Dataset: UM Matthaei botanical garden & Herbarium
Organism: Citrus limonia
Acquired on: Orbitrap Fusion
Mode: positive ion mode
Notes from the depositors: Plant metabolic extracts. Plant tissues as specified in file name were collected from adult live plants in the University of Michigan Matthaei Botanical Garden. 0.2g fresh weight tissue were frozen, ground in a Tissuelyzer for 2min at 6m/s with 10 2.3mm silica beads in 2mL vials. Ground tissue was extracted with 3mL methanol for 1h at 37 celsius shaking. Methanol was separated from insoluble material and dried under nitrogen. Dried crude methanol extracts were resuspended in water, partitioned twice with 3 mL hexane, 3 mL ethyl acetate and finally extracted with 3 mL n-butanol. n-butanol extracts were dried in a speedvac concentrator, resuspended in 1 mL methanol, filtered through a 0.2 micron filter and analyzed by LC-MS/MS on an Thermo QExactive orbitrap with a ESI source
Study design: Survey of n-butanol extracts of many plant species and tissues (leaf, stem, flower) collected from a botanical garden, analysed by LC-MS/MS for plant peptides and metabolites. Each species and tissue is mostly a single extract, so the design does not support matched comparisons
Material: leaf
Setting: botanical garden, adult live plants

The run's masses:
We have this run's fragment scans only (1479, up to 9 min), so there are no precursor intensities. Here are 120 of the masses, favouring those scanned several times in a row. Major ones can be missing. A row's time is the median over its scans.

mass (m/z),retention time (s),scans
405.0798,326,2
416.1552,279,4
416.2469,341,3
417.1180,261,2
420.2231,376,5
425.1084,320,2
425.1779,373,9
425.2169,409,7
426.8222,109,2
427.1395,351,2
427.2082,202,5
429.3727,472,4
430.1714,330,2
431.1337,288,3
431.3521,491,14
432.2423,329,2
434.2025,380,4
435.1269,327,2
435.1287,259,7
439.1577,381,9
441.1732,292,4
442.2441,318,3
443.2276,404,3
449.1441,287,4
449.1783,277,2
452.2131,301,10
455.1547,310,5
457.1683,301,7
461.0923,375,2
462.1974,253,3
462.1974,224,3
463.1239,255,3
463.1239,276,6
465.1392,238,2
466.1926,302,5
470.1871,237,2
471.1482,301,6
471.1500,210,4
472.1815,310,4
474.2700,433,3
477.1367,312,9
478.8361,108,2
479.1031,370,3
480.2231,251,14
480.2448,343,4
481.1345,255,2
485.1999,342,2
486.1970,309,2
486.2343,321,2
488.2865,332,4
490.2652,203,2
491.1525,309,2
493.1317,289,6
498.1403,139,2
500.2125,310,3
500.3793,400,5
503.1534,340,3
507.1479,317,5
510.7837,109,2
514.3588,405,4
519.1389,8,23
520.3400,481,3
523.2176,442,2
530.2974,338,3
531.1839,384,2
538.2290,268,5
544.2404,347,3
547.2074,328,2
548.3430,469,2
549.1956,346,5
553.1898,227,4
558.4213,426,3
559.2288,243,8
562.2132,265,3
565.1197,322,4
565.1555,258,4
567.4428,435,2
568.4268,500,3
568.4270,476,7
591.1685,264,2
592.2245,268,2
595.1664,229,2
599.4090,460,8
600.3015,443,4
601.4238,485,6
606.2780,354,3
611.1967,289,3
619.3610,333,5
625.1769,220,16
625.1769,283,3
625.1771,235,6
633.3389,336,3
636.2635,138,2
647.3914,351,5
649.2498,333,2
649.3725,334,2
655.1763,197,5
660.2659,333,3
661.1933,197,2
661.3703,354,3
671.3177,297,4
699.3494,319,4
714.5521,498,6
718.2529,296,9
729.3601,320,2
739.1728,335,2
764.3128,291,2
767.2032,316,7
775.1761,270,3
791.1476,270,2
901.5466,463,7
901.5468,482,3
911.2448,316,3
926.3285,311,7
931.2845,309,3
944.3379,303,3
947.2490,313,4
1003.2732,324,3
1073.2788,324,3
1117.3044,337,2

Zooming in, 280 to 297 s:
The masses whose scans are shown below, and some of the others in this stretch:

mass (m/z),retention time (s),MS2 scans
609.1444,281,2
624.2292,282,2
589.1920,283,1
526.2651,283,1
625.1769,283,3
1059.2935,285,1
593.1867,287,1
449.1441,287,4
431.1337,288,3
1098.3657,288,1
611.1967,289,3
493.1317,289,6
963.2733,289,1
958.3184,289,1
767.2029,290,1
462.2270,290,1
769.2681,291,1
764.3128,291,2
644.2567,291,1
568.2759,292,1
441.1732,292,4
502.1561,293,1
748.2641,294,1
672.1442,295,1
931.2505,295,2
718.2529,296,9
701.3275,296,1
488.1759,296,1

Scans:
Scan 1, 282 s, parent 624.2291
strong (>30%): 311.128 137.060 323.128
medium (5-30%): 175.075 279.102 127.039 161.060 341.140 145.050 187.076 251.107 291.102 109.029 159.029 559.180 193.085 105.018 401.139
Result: C29H38NO14+; most likely C29H34O14 as [M+NH4]+. No structure assigned. (p = 0.97). Class: 2-arylbenzofuran flavonoids.
Annotated peaks:
m/z 105.018 C3H5O4+
m/z 109.029 C6H5O2+
m/z 127.039 C6H7O3+
m/z 137.060 C8H9O2+
m/z 145.050 C6H9O4+
m/z 159.029 C6H7O5+
m/z 161.060 C10H9O2+
m/z 175.075 C11H11O2+
m/z 187.076 C12H11O2+
m/z 193.085 C11H13O3+
m/z 251.107 C17H15O2+
m/z 279.102 C18H15O3+
m/z 291.102 C19H15O3+
m/z 311.128 C19H19O4+
m/z 323.128 C20H19O4+
m/z 341.140 C20H21O5+
m/z 559.180 C28H31O12+

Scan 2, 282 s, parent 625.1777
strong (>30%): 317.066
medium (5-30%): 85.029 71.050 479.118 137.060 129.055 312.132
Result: [M+H]+ of isorhamnetin-3-O-rutinoside (C28H32O16); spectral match. COc1cc(-c2oc3cc(O)cc(O)c3c(=O)c2OC2OC(COC3OC(C)C(O)C(O)C3O)C(O)C(O)C2O)ccc1O Alternative with the same formula: Isorhamnetin 3-O-neohesperidoside (COc1cc(-c2oc3cc(O)cc(O)c3c(=O)c2OC2OC(CO)C(O)C(O)C2OC2OC(C)C(O)C(O)C2O)ccc1O). Belongs to Flavonoids.
Annotated peaks:
m/z 71.050 C4H7O+
m/z 85.029 C4H5O2+
m/z 129.055 C6H9O3+
m/z 317.066 C16H13O7+
m/z 479.118 C22H23O12+

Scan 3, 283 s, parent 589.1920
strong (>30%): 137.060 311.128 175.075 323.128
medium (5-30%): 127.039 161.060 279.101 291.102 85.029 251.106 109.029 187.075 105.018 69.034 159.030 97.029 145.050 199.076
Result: Elutes with scan 1, and the two masses fit one molecule, C29H34O14, as [M+NH4]+ there and [M+H-H2O]+ here. That would make the ion C29H33O13+.
Annotated peaks:
m/z 69.034 C4H5O+
m/z 85.029 C4H5O2+
m/z 97.029 C5H5O2+
m/z 105.018 C3H5O4+
m/z 109.029 C6H5O2+
m/z 127.039 C6H7O3+
m/z 137.060 C8H9O2+
m/z 145.050 C6H9O4+
m/z 159.030 C6H7O5+
m/z 161.060 C10H9O2+
m/z 175.075 C11H11O2+
m/z 187.075 C12H11O2+
m/z 199.076 C13H11O2+
m/z 251.106 C17H15O2+
m/z 291.102 C19H15O3+
m/z 311.128 C19H19O4+
m/z 323.128 C20H19O4+

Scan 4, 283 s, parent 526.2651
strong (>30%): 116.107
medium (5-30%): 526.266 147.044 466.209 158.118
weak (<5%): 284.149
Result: Best ion formula, uncertain: C26H40NO10+. Another ion of the same compound would help confirm this. (p = 0.71).
Annotated peaks:
m/z 147.044 C9H7O2+
m/z 158.118 C8H16NO2+
m/z 284.149 C14H22NO5+
m/z 466.209 C23H32NO9+
m/z 526.266 C26H40NO10+ (precursor)

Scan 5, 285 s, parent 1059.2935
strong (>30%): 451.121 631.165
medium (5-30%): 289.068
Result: Best ion formula, uncertain: C47H56NaO26+. Another ion of the same compound would help confirm this. (p = 0.80).
Annotated peaks:
m/z 289.068 C13H14NaO6+
m/z 451.121 C19H24NaO11+

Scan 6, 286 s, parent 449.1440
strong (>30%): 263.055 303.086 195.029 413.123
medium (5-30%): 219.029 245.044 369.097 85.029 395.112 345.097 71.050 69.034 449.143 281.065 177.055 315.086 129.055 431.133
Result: Ion formula C22H25O10+; adduct and structure open. (p = 1.00). Class: Flavonoids.
Annotated peaks:
m/z 69.034 C4H5O+
m/z 71.050 C4H7O+
m/z 85.029 C4H5O2+
m/z 129.055 C6H9O3+
m/z 177.055 C10H9O3+
m/z 195.029 C9H7O5+
m/z 219.029 C11H7O5+
m/z 245.044 C13H9O5+
m/z 263.055 C13H11O6+
m/z 281.065 C13H13O7+
m/z 303.086 C16H15O6+
m/z 315.086 C17H15O6+
m/z 345.097 C18H17O7+
m/z 369.097 C20H17O7+
m/z 395.112 C22H19O7+
m/z 413.123 C22H21O8+
m/z 431.133 C22H23O9+
m/z 449.143 C22H25O10+ (precursor)

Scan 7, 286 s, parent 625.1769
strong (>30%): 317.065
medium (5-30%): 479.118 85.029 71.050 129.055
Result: Ion formula C28H33O16+; adduct and structure open. (p = 1.00). Class: Flavonoids.
Annotated peaks:
m/z 71.050 C4H7O+
m/z 85.029 C4H5O2+
m/z 129.055 C6H9O3+
m/z 317.065 C16H13O7+
m/z 479.118 C22H23O12+

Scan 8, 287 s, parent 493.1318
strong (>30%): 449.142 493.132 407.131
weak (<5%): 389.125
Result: C21H26NaO12+; most likely C21H26O12 as [M+Na]+. No structure assigned. (p = 0.98). Class: Cinnamic acids and derivatives.
Annotated peaks:
m/z 407.131 C18H24NaO9+
m/z 449.142 C20H26NaO10+
m/z 493.132 C21H26NaO12+ (precursor)

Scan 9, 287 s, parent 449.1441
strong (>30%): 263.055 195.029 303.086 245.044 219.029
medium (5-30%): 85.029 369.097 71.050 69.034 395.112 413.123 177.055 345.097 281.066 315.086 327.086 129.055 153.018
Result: Ion formula C22H25O10+; adduct and structure open. (p = 1.00). Class: Flavonoids.
Annotated peaks:
m/z 69.034 C4H5O+
m/z 71.050 C4H7O+
m/z 85.029 C4H5O2+
m/z 129.055 C6H9O3+
m/z 153.018 C7H5O4+
m/z 177.055 C10H9O3+
m/z 195.029 C9H7O5+
m/z 219.029 C11H7O5+
m/z 245.044 C13H9O5+
m/z 263.055 C13H11O6+
m/z 281.066 C13H13O7+
m/z 303.086 C16H15O6+
m/z 315.086 C17H15O6+
m/z 327.086 C18H15O6+
m/z 345.097 C18H17O7+
m/z 369.097 C20H17O7+
m/z 395.112 C22H19O7+
m/z 413.123 C22H21O8+

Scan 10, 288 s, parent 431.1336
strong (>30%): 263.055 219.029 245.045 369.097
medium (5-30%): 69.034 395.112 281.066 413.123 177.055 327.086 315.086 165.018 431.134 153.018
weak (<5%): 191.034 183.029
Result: Ion formula C22H23O9+; adduct and structure open. (p = 0.99). Class: Flavonoids.
Annotated peaks:
m/z 69.034 C4H5O+
m/z 153.018 C7H5O4+
m/z 165.018 C8H5O4+
m/z 177.055 C10H9O3+
m/z 183.029 C8H7O5+
m/z 191.034 C10H7O4+
m/z 219.029 C11H7O5+
m/z 245.045 C13H9O5+
m/z 263.055 C13H11O6+
m/z 281.066 C13H13O7+
m/z 315.086 C17H15O6+
m/z 327.086 C18H15O6+
m/z 369.097 C20H17O7+
m/z 395.112 C22H19O7+
m/z 413.123 C22H21O8+
m/z 431.134 C22H23O9+ (precursor)

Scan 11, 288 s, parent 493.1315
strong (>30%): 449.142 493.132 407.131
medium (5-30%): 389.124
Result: C21H26NaO12+; most likely C21H26O12 as [M+Na]+. No structure assigned. (p = 0.98). Class: Cinnamic acids and derivatives.
Annotated peaks:
m/z 389.124 C20H21O8+
m/z 407.131 C18H24NaO9+
m/z 449.142 C20H26NaO10+
m/z 493.132 C21H26NaO12+ (precursor)

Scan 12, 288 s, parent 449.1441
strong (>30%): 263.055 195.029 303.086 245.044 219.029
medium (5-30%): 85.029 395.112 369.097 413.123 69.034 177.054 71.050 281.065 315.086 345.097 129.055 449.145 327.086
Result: Ion formula C22H25O10+; adduct and structure open. (p = 1.00). Class: Flavonoids.
Annotated peaks:
m/z 69.034 C4H5O+
m/z 71.050 C4H7O+
m/z 85.029 C4H5O2+
m/z 129.055 C6H9O3+
m/z 177.054 C10H9O3+
m/z 195.029 C9H7O5+
m/z 219.029 C11H7O5+
m/z 245.044 C13H9O5+
m/z 263.055 C13H11O6+
m/z 281.065 C13H13O7+
m/z 303.086 C16H15O6+
m/z 315.086 C17H15O6+
m/z 327.086 C18H15O6+
m/z 345.097 C18H17O7+
m/z 369.097 C20H17O7+
m/z 395.112 C22H19O7+
m/z 413.123 C22H21O8+
m/z 449.145 C22H25O10+ (precursor)

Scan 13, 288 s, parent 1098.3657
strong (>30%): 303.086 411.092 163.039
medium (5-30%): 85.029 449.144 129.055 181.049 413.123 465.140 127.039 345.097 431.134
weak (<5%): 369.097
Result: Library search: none. Formula: undetermined. Fragments with one fitting formula: 129.055 C6H9O3+, 127.039 C6H7O3+, 85.029 C4H5O2+.

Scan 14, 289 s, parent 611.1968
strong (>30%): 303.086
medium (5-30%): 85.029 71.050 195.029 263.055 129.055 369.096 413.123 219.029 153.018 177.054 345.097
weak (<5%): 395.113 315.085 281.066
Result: [M+H]+ of C28H34O15: Neohesperidin, COc1ccc(C2CC(=O)c3c(O)cc(OC4OC(CO)C(O)C(O)C4OC4OC(C)C(O)C(O)C4O)cc3O2)cc1O, or an isomer much like it. (p = 0.96). Class: Flavonoids.
Annotated peaks:
m/z 71.050 C4H7O+
m/z 85.029 C4H5O2+
m/z 129.055 C6H9O3+
m/z 153.018 C7H5O4+
m/z 177.054 C10H9O3+
m/z 195.029 C9H7O5+
m/z 219.029 C11H7O5+
m/z 263.055 C13H11O6+
m/z 281.066 C13H13O7+
m/z 303.086 C16H15O6+
m/z 345.097 C18H17O7+
m/z 413.123 C22H21O8+

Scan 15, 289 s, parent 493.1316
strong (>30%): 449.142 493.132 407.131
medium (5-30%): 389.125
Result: C21H26NaO12+; most likely C21H26O12 as [M+Na]+. No structure assigned. (p = 0.98). Class: Cinnamic acids and derivatives.
Annotated peaks:
m/z 407.131 C18H24NaO9+
m/z 449.142 C20H26NaO10+
m/z 493.132 C21H26NaO12+ (precursor)

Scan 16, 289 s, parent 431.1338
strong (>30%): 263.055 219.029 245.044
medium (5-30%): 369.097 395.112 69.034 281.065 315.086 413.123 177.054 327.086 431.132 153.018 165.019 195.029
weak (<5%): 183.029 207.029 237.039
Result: Ion formula C22H23O9+; adduct and structure open. (p = 0.99). Class: Flavonoids.
Annotated peaks:
m/z 69.034 C4H5O+
m/z 153.018 C7H5O4+
m/z 165.019 C8H5O4+
m/z 177.054 C10H9O3+
m/z 183.029 C8H7O5+
m/z 195.029 C9H7O5+
m/z 207.029 C10H7O5+
m/z 219.029 C11H7O5+
m/z 237.039 C11H9O6+
m/z 245.044 C13H9O5+
m/z 263.055 C13H11O6+
m/z 281.065 C13H13O7+
m/z 315.086 C17H15O6+
m/z 327.086 C18H15O6+
m/z 369.097 C20H17O7+
m/z 395.112 C22H19O7+
m/z 413.123 C22H21O8+
m/z 431.132 C22H23O9+ (precursor)

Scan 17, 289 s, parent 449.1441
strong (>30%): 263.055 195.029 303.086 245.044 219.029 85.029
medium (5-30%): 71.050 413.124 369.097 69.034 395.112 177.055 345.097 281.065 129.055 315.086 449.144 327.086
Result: Ion formula C22H25O10+; adduct and structure open. (p = 1.00). Class: Flavonoids.
Annotated peaks:
m/z 69.034 C4H5O+
m/z 71.050 C4H7O+
m/z 85.029 C4H5O2+
m/z 129.055 C6H9O3+
m/z 177.055 C10H9O3+
m/z 195.029 C9H7O5+
m/z 219.029 C11H7O5+
m/z 245.044 C13H9O5+
m/z 263.055 C13H11O6+
m/z 281.065 C13H13O7+
m/z 303.086 C16H15O6+
m/z 315.086 C17H15O6+
m/z 327.086 C18H15O6+
m/z 345.097 C18H17O7+
m/z 369.097 C20H17O7+
m/z 395.112 C22H19O7+
m/z 413.124 C22H21O8+
m/z 449.144 C22H25O10+ (precursor)

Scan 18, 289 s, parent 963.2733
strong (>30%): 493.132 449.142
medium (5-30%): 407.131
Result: Comes out with scan 8, and the two masses fit one molecule, C21H26O12, as [M+Na]+ there and [2M+Na]+ here. Going by this scan only: Ion formula C44H51O24+; adduct and structure open. A better scan would help confirm this.

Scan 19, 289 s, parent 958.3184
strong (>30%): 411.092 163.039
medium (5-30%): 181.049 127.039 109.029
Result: C42H56NO24+; most likely C21H26O12 as [2M+NH4]+. No structure assigned. (p = 0.89). Class: Cinnamic acids and derivatives. Another ion of the same compound would help confirm this.
Annotated peaks:
m/z 109.029 C6H5O2+
m/z 127.039 C6H7O3+
m/z 163.039 C9H7O3+
m/z 181.049 C9H9O4+
m/z 411.092 C18H19O11+

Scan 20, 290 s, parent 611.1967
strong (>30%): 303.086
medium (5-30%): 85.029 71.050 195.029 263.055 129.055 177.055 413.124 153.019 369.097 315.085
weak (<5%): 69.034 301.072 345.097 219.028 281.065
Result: [M+H]+ of C28H34O15: Neohesperidin, COc1ccc(C2CC(=O)c3c(O)cc(OC4OC(CO)C(O)C(O)C4OC4OC(C)C(O)C(O)C4O)cc3O2)cc1O, or an isomer much like it. (p = 1.00). Class: Flavonoids.
Annotated peaks:
m/z 69.034 C4H5O+
m/z 71.050 C4H7O+
m/z 85.029 C4H5O2+
m/z 129.055 C6H9O3+
m/z 153.019 C7H5O4+
m/z 177.055 C10H9O3+
m/z 195.029 C9H7O5+
m/z 219.028 C11H7O5+
m/z 263.055 C13H11O6+
m/z 281.065 C13H13O7+
m/z 301.072 C16H13O6+
m/z 303.086 C16H15O6+
m/z 345.097 C18H17O7+
m/z 369.097 C20H17O7+
m/z 413.124 C22H21O8+

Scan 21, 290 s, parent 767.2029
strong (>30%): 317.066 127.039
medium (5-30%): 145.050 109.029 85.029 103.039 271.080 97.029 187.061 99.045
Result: C34H39O20+; most likely C34H38O20 as [M+H]+. No structure assigned. (p = 0.84).
Chance of each structure for C34H38O20 [M+H]+:
11% COc1cc(-c2oc3cc(O)cc(O)c3c(=O)c2OC2OC(COC(=O)CC(C)(O)CC(=O)O)C(O)C(O)C2OC2OC(C)C(=O)C(O)C2O)ccc1O (in silico)
89% something else
Annotated peaks:
m/z 85.029 C4H5O2+
m/z 97.029 C5H5O2+
m/z 99.045 C5H7O2+
m/z 103.039 C4H7O3+
m/z 109.029 C6H5O2+
m/z 127.039 C6H7O3+
m/z 145.050 C6H9O4+
m/z 187.061 C8H11O5+
m/z 317.066 C16H13O7+

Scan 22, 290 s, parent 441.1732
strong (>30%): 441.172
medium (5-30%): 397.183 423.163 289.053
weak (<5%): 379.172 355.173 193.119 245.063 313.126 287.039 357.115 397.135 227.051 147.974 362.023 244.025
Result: C19H30NaO10+; most likely C19H30O10 as [M+Na]+. No structure assigned. (p = 0.97).
Chance of each structure for C19H30O10 [M+Na]+:
12% CC(C)C1=CC(OC2OC(COC(=O)CC(=O)O)C(O)C(O)C2O)C(C)(O)CC1
8% C=CC(C)(O)CCC=C(C)COC1OC(COC(=O)CC(=O)O)C(O)C(O)C1O (in silico)
80% something else
Annotated peaks:
m/z 193.119 C10H18NaO2+
m/z 245.063 C8H14NaO7+
m/z 287.039 C9H12NaO9+
m/z 289.053 C9H14NaO9+
m/z 313.126 C13H22NaO7+
m/z 355.173 C16H28NaO7+
m/z 357.115 C14H22NaO9+
m/z 397.183 C18H30NaO8+
m/z 423.163 C19H28NaO9+
m/z 441.172 C19H30NaO10+ (precursor)

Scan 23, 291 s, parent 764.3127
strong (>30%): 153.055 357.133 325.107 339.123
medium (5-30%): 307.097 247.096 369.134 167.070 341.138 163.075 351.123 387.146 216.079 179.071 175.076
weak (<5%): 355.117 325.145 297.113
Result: Tentatively COc1cc(C(O)C(CO)Oc2c(OC)cc(C3Oc4c(OC)cc(C=CCO)cc4C3COC3OC(CO)C(O)C(O)C3O)cc2OC)ccc1O or a related isomer (C37H46O16, [M+NH4]+). (p = 0.50). Class: 2-arylbenzofuran flavonoids.
Chance of each structure for C37H46O16 [M+NH4]+:
13% COc1cc(C(O)C(CO)Oc2c(OC)cc(C3Oc4c(OC)cc(C=CCO)cc4C3COC3OC(CO)C(O)C(O)C3O)cc2OC)ccc1O
3% COc1cc(C(O)C(CO)Oc2c(OC)cc(C3Oc4c(OC)cc(C=CCO)cc4C3CO)cc2OC)ccc1OC1OC(CO)C(O)C(O)C1O (in silico)
84% something else
Annotated peaks:
m/z 153.055 C8H9O3+
m/z 163.075 C10H11O2+
m/z 167.070 C9H11O3+
m/z 175.076 C11H11O2+
m/z 179.071 C10H11O3+
m/z 247.096 C14H15O4+
m/z 297.113 C18H17O4+
m/z 307.097 C19H15O4+
m/z 325.107 C19H17O5+
m/z 339.123 C20H19O5+
m/z 341.138 C20H21O5+
m/z 351.123 C21H19O5+
m/z 355.117 C20H19O6+
m/z 357.133 C20H21O6+
m/z 369.134 C21H21O6+

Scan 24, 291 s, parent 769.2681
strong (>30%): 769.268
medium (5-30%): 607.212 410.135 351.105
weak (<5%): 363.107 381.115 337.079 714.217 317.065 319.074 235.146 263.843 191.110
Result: Elutes with scan 23, and the two masses fit one molecule, C37H46O16, as [M+NH4]+ there and [M+Na]+ here. The ion is then C37H46NaO16+.
Annotated peaks:
m/z 319.074 C21H12NaO2+
m/z 351.105 C15H20NaO8+
m/z 363.107 C16H20NaO8+
m/z 381.115 C16H22NaO9+
m/z 410.135 C21H23NaO7+•
m/z 769.268 C37H46NaO16+ (precursor)

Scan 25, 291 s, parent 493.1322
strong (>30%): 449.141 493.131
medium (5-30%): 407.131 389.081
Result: C21H26NaO12+; most likely C21H26O12 as [M+Na]+. No structure assigned. (p = 0.97). Class: Cinnamic acids and derivatives.
Annotated peaks:
m/z 407.131 C18H24NaO9+
m/z 449.141 C20H26NaO10+
m/z 493.131 C21H26NaO12+ (precursor)

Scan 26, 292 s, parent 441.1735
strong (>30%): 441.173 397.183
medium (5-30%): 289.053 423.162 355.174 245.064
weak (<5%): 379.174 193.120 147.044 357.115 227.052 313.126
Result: C19H30NaO10+; most likely C19H30O10 as [M+Na]+. No structure assigned. (p = 0.97).
Chance of each structure for C19H30O10 [M+Na]+:
12% CC(C)C1=CC(OC2OC(COC(=O)CC(=O)O)C(O)C(O)C2O)C(C)(O)CC1
8% C=CC(C)(O)CCC=C(C)COC1OC(COC(=O)CC(=O)O)C(O)C(O)C1O (in silico)
80% something else
Annotated peaks:
m/z 147.044 C9H7O2+
m/z 193.120 C10H18NaO2+
m/z 227.052 C8H12NaO6+
m/z 245.064 C8H14NaO7+
m/z 289.053 C9H14NaO9+
m/z 313.126 C13H22NaO7+
m/z 355.174 C16H28NaO7+
m/z 357.115 C14H22NaO9+
m/z 379.174 C18H28NaO7+
m/z 397.183 C18H30NaO8+
m/z 423.162 C19H28NaO9+
m/z 441.173 C19H30NaO10+ (precursor)

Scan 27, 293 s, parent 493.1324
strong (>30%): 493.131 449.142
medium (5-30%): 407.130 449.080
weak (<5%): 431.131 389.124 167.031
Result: C21H26NaO12+; most likely C21H26O12 as [M+Na]+. No structure assigned. (p = 0.97). Class: Cinnamic acids and derivatives.
Annotated peaks:
m/z 167.031 C6H8NaO4+
m/z 389.124 C20H21O8+
m/z 407.130 C18H24NaO9+
m/z 431.131 C20H24NaO9+
m/z 449.142 C20H26NaO10+
m/z 493.131 C21H26NaO12+ (precursor)

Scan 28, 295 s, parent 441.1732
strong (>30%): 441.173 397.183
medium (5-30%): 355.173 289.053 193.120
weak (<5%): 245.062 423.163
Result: C19H30NaO10+; most likely C19H30O10 as [M+Na]+. No structure assigned. (p = 0.98).
Annotated peaks:
m/z 193.120 C10H18NaO2+
m/z 289.053 C9H14NaO9+
m/z 355.173 C16H28NaO7+
m/z 397.183 C18H30NaO8+
m/z 423.163 C19H28NaO9+
m/z 441.173 C19H30NaO10+ (precursor)

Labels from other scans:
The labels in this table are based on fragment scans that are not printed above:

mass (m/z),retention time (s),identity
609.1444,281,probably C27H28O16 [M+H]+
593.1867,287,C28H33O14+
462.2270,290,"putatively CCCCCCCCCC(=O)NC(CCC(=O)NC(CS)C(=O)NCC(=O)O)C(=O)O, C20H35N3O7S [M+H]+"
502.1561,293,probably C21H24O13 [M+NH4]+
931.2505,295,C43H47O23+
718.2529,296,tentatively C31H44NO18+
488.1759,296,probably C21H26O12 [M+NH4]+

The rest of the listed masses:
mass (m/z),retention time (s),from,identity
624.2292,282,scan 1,probably C29H34O14 [M+NH4]+
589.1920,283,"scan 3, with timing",probably [M+H-H2O]+ of the molecule that gives 624.2292 (C29H34O14)
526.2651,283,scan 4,tentatively C26H40NO10+
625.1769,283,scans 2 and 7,"putatively isorhamnetin-3-O-rutinoside or an isomer, C28H32O16 [M+H]+"
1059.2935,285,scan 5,tentatively C47H56NaO26+
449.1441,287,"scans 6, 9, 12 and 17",C22H25O10+
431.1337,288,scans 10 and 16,C22H23O9+
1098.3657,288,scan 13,no label
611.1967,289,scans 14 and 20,"Neohesperidin or an isomer, C28H34O15 [M+H]+"
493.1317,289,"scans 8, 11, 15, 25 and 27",probably C21H26O12 [M+Na]+
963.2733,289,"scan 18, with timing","probably C44H51O24+, though it may just be [2M+Na]+ of the molecule that gives 493.1317 (C21H26O12)"
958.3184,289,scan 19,probably C21H26O12 [2M+NH4]+
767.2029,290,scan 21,probably C34H38O20 [M+H]+
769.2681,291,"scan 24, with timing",probably [M+Na]+ of the molecule that gives 764.3128 (C37H46O16)
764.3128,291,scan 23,"tentatively COc1cc(C(O)C(CO)Oc2c(OC)cc(C3Oc4c(OC)cc(C=CCO)cc4C3COC3OC(CO)C(O)C(O)C3O)cc2OC)ccc1O or an isomer, C37H46O16 [M+NH4]+"
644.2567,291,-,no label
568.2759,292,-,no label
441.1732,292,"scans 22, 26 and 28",probably C19H30O10 [M+Na]+
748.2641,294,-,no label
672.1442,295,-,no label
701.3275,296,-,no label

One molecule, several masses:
- At 282 s, 2 masses probably come from one molecule, C29H34O14: 624.2292 [M+NH4]+ and 589.1920 [M+H-H2O]+.
- At 291 s, 2 masses probably come from one molecule, tentatively COc1cc(C(O)C(CO)Oc2c(OC)cc(C3Oc4c(OC)cc(C=CCO)cc4C3COC3OC(CO)C(O)C(O)C3O)cc2OC)ccc1O or an isomer (C37H46O16): 764.3128 [M+NH4]+ and 769.2681 [M+Na]+.